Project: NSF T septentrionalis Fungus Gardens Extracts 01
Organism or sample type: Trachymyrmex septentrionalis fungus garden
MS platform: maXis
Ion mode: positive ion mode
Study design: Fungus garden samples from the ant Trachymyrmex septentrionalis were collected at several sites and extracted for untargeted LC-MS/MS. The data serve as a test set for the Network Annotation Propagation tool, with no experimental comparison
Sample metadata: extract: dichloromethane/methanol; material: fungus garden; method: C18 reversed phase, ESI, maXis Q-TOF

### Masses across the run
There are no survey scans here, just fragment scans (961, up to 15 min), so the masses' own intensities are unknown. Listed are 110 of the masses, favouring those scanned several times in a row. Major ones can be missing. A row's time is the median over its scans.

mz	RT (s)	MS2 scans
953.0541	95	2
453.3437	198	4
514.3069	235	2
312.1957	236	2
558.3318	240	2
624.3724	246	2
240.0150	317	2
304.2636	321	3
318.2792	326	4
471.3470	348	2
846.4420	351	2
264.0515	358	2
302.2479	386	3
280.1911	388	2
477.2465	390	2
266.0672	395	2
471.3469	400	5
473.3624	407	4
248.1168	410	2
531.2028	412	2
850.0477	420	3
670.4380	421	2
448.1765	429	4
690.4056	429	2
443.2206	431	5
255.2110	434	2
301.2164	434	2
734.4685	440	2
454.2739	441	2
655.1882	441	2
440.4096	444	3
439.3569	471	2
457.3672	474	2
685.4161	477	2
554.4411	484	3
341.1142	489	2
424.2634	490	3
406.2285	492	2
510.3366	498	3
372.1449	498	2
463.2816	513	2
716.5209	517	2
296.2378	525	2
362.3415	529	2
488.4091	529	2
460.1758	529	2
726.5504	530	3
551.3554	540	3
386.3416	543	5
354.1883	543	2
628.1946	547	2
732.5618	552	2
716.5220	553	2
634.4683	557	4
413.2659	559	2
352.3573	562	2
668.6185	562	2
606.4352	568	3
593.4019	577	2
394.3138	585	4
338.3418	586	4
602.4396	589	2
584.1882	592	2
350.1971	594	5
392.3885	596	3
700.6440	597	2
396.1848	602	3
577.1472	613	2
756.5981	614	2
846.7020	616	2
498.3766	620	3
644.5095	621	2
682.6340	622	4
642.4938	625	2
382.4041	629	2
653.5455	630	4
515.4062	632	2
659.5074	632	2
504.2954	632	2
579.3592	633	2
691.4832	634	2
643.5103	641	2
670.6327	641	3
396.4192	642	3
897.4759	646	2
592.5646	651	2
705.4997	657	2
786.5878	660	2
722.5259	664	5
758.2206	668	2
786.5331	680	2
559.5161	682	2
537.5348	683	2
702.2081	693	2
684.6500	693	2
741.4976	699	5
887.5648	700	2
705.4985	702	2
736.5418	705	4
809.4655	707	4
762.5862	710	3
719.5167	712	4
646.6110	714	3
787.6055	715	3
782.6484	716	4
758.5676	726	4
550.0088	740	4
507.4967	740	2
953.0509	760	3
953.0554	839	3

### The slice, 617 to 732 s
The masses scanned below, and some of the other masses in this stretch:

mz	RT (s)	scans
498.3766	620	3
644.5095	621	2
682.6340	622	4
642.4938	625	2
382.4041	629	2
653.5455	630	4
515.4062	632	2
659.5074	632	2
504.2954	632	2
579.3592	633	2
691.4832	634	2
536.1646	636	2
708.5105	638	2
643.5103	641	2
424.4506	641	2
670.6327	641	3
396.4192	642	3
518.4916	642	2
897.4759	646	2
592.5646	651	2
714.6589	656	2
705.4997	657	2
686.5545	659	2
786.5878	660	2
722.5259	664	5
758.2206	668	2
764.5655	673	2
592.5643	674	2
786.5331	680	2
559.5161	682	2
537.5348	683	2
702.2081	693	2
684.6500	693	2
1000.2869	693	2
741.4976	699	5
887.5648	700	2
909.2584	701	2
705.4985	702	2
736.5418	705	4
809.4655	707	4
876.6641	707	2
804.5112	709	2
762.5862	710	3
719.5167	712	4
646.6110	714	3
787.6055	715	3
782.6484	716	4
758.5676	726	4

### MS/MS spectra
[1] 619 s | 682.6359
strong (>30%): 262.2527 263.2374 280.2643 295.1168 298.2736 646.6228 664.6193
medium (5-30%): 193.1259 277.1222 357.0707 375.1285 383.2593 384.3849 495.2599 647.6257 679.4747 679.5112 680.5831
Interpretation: Tentative composition C42H84NO5+.

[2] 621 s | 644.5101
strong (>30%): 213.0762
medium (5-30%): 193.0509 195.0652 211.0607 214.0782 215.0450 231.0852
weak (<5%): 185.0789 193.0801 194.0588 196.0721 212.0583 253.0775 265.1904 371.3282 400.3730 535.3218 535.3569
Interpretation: Tentative composition C36H70NO8+. A better scan would help confirm this.
Annotated peaks:
- 231.0852 = C10H15O6+
- 213.0762 = C10H13O5+
- 211.0607 = C10H11O5+
- 195.0652 = C10H11O4+

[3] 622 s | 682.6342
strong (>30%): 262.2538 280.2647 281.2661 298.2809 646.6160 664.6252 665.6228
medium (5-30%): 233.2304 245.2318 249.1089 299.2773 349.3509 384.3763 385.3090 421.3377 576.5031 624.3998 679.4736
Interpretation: Tentatively the lipid Cer 42:1;O4 (C42H83NO5, [M+H]+). Some main peaks are unassigned, so the spectrum may be mixed.

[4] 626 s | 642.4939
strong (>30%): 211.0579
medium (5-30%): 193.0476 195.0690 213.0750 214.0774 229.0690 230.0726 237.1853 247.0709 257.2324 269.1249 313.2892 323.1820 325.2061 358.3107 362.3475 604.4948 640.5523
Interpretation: Tentative composition C36H68NO8+. Another ion of the same compound would help confirm this. Some main peaks are unassigned, so the spectrum may be mixed.

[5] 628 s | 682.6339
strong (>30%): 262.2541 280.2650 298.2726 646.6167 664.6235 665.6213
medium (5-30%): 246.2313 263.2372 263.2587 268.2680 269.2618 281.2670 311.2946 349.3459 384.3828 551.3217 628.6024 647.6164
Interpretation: Composition C42H84NO5+; not identified further. A better scan would help confirm this.

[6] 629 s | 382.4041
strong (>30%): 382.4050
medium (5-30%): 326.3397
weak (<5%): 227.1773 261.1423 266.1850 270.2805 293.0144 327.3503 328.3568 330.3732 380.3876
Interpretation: Composition C25H52NO+; not identified further. A better scan would help confirm this.

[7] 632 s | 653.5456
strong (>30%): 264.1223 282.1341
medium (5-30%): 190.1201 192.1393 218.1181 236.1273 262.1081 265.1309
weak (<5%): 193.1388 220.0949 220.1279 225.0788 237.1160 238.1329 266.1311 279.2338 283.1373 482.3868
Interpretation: Tentative composition C38H73N2O6+. Another ion of the same compound would help confirm this.
Annotated peaks:
- 282.1341 = C14H20NO5+
- 265.1309 = C14H19NO4+•
- 264.1223 = C14H18NO4+
- 262.1081 = C14H16NO4+
- 236.1273 = C13H18NO3+
- 218.1181 = C13H16NO2+

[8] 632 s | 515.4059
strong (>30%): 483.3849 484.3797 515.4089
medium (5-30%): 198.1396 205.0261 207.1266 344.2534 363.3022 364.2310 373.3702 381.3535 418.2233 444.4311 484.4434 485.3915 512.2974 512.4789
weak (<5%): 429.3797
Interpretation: Tentative composition C31H56NaO4+. A better scan would help confirm this.

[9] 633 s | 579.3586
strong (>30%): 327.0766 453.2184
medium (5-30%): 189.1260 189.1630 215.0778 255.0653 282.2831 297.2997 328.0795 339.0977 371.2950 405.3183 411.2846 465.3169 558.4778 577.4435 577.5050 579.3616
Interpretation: Tentative composition C36H52O4P+.
Possible structures for C36H51O4P [M+H]+ (probability):
- bis(2-nonylphenyl) phenyl phosphate, CCCCCCCCCc1ccccc1OP(=O)(Oc1ccccc1)Oc1ccccc1CCCCCCCCC (19%)
- bis(4-nonylphenyl) phenyl phosphate, CCCCCCCCCc1ccc(OP(=O)(Oc2ccccc2)Oc2ccc(CCCCCCCCC)cc2)cc1 (6%)
- none of these (75%)
Annotated peaks:
- 579.3616 = C36H52O4P+ precursor
- 465.3169 = C34H41O+
- 453.2184 = C27H34O4P+
- 327.0766 = C18H16O4P+
- 189.1630 = C14H21+

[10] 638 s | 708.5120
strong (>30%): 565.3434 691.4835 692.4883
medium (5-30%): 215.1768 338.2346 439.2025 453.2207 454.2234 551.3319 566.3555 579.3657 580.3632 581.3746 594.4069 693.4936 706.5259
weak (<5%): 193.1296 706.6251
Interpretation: Candidate ion formulas, none certain: C46H66N3O3+ 0.13. Precursor loses NH3 to 691.4835.

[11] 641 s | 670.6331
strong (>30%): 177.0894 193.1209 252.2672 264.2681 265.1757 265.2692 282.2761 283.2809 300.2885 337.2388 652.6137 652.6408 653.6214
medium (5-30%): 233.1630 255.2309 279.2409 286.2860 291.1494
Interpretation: Tentative composition C41H84NO5+.

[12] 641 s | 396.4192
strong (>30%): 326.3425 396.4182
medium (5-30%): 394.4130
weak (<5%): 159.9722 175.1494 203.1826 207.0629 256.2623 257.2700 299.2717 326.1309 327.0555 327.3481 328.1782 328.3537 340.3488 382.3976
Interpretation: [M+H]+ of C26H53NO; a weak lead is N-decylhexadecanamide, CCCCCCCCCCCCCCCC(=O)NCCCCCCCCCC or something close to it.
Possible structures for C26H53NO [M+H]+ (probability):
- N-decylhexadecanamide, CCCCCCCCCCCCCCCC(=O)NCCCCCCCCCC (17%)
- amylamine-C21:0, CCCCCCCCCCCCCCCCCCCCC(=O)NCCCCC (15%)
- none of these (68%)
Annotated peaks:
- 326.3425 = C21H44NO+ loss of C5H10
- 256.2623 = C16H34NO+

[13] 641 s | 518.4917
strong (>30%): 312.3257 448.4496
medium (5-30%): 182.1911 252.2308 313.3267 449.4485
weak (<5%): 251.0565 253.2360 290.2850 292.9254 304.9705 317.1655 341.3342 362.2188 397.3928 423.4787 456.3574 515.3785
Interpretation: Tentative composition C34H64NO2+. A better scan would help confirm this.
Annotated peaks:
- 448.4496 = C30H58NO+ loss of C4H6O
- 312.3257 = C20H42NO+
- 252.2308 = C16H30NO+
- 182.1911 = C12H24N+

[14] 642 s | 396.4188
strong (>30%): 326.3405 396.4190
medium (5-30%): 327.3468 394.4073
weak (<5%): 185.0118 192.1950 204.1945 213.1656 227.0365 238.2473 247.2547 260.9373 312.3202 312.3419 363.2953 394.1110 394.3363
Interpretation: Tentative composition C26H54NO+.

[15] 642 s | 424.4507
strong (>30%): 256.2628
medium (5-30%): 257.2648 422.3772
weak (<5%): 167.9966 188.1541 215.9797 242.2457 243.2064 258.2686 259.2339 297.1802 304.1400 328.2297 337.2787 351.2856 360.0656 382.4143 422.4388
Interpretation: [M+H]+ of C28H57NO; a weak lead is N-dodecylhexadecanamide, CCCCCCCCCCCCCCCC(=O)NCCCCCCCCCCCC or something close to it. A better scan would help confirm this.
Annotated peaks:
- 256.2628 = C16H34NO+

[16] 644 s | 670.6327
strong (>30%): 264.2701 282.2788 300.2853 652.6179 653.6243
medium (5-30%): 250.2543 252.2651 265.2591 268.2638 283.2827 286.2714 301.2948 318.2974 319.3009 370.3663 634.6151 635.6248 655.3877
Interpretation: Composition C41H84NO5+; not identified further. A better scan would help confirm this.

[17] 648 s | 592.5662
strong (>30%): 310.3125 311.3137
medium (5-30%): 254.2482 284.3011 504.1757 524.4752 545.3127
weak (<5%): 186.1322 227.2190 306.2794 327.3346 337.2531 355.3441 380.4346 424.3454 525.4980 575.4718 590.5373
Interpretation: Tentative composition C38H74NO3+.

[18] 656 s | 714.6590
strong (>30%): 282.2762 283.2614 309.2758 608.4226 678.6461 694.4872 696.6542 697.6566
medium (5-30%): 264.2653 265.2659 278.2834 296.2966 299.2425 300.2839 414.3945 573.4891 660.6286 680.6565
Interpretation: Composition C43H88NO6+; not identified further. A better scan would help confirm this.

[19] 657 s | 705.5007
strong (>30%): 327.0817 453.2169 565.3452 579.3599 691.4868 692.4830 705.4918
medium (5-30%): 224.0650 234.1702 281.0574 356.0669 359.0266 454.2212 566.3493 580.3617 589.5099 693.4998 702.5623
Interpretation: Tentative composition C45H70O4P+. A better scan would help confirm this.
Possible structures for C45H69O4P [M+H]+ (probability):
- tris(2-nonylphenyl) phosphate, CCCCCCCCCc1ccccc1OP(=O)(Oc1ccccc1CCCCCCCCC)Oc1ccccc1CCCCCCCCC (15%)
- tris(4-nonylphenyl) phosphate, CCCCCCCCCc1ccc(OP(=O)(Oc2ccc(CCCCCCCCC)cc2)Oc2ccc(CCCCCCCCC)cc2)cc1 (4%)
- none of these (81%)
Annotated peaks:
- 705.4918 = C45H70O4P+ precursor
- 691.4868 = C44H68O4P+ loss of CH2
- 579.3599 = C36H52O4P+
- 565.3452 = C35H50O4P+
- 453.2169 = C27H34O4P+

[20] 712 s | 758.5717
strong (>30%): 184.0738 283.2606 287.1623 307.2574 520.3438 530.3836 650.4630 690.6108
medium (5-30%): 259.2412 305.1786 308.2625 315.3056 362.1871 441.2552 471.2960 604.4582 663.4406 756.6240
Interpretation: Level 3: PC 34:2 | C42H80NO8P | [M+H]+.
Annotated peaks:
- 530.3836 = C25H57NO8P+
- 362.1871 = C20H29NO3P+
- 315.3056 = C23H39+
- 305.1786 = C21H23NO+•
- 287.1623 = C11H28O6P+
- 259.2412 = C19H31+
- 184.0738 = C5H15NO4P+

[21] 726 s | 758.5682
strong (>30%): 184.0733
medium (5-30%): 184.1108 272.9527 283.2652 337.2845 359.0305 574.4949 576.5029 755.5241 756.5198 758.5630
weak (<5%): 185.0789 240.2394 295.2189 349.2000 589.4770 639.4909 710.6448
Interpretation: Lipid: PC 34:2 (C42H80NO8P, [M+H]+). Only the total of carbons and double bonds is known.
Annotated peaks:
- 758.5630 = C42H81NO8P+ precursor
- 639.4909 = C41H68O3P+
- 349.2000 = C20H29O5+
- 184.0733 = C5H15NO4P+

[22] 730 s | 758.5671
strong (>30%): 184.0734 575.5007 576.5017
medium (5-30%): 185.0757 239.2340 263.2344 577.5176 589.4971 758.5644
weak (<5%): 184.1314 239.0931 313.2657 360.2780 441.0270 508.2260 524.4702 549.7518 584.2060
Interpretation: PC 34:2, C42H80NO8P, [M+H]+; phosphatidylcholine by its class-specific fragments. Only the total of carbons and double bonds is known.
Annotated peaks:
- 758.5644 = C42H81NO8P+ precursor
- 577.5176 = C37H69O4+
- 575.5007 = C37H67O4+
- 184.0734 = C5H15NO4P+

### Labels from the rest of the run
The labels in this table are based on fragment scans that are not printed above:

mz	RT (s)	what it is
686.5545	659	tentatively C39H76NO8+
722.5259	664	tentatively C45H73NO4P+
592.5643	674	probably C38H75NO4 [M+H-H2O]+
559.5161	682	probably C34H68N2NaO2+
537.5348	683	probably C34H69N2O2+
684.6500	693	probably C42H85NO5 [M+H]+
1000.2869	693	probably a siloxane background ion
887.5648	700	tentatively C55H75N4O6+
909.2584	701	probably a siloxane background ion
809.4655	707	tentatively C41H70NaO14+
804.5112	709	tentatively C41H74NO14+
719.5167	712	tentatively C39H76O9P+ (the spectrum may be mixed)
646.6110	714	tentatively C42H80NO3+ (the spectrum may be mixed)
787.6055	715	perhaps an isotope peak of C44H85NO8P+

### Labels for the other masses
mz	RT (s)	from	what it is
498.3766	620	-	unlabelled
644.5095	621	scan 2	tentatively C36H70NO8+
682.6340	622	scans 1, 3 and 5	tentatively Cer 42:1;O4, C42H83NO5 [M+H]+ (the spectrum may be mixed)
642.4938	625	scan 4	tentatively C36H68NO8+ (the spectrum may be mixed)
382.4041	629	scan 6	probably C25H52NO+
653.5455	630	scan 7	tentatively C38H73N2O6+
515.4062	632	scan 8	tentatively C31H56NaO4+
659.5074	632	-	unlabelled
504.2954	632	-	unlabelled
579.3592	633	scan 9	tentatively C36H52O4P+
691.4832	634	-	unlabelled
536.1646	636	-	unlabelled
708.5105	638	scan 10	unlabelled
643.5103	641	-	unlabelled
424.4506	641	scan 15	tentatively N-dodecylhexadecanamide or an isomer, C28H57NO [M+H]+, usually a lab contaminant
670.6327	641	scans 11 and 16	tentatively C41H84NO5+
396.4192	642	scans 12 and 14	tentatively N-decylhexadecanamide or an isomer, C26H53NO [M+H]+, usually a lab contaminant
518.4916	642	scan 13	tentatively C34H64NO2+
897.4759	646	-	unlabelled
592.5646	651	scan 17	tentatively C38H74NO3+
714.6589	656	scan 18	probably C43H88NO6+
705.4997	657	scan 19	tentatively C45H70O4P+
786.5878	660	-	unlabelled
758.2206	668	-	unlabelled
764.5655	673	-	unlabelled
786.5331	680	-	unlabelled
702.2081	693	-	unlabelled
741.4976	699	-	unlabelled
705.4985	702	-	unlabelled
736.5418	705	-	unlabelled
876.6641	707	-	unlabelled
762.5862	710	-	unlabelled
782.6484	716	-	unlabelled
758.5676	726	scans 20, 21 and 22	PC 34:2, C42H80NO8P [M+H]+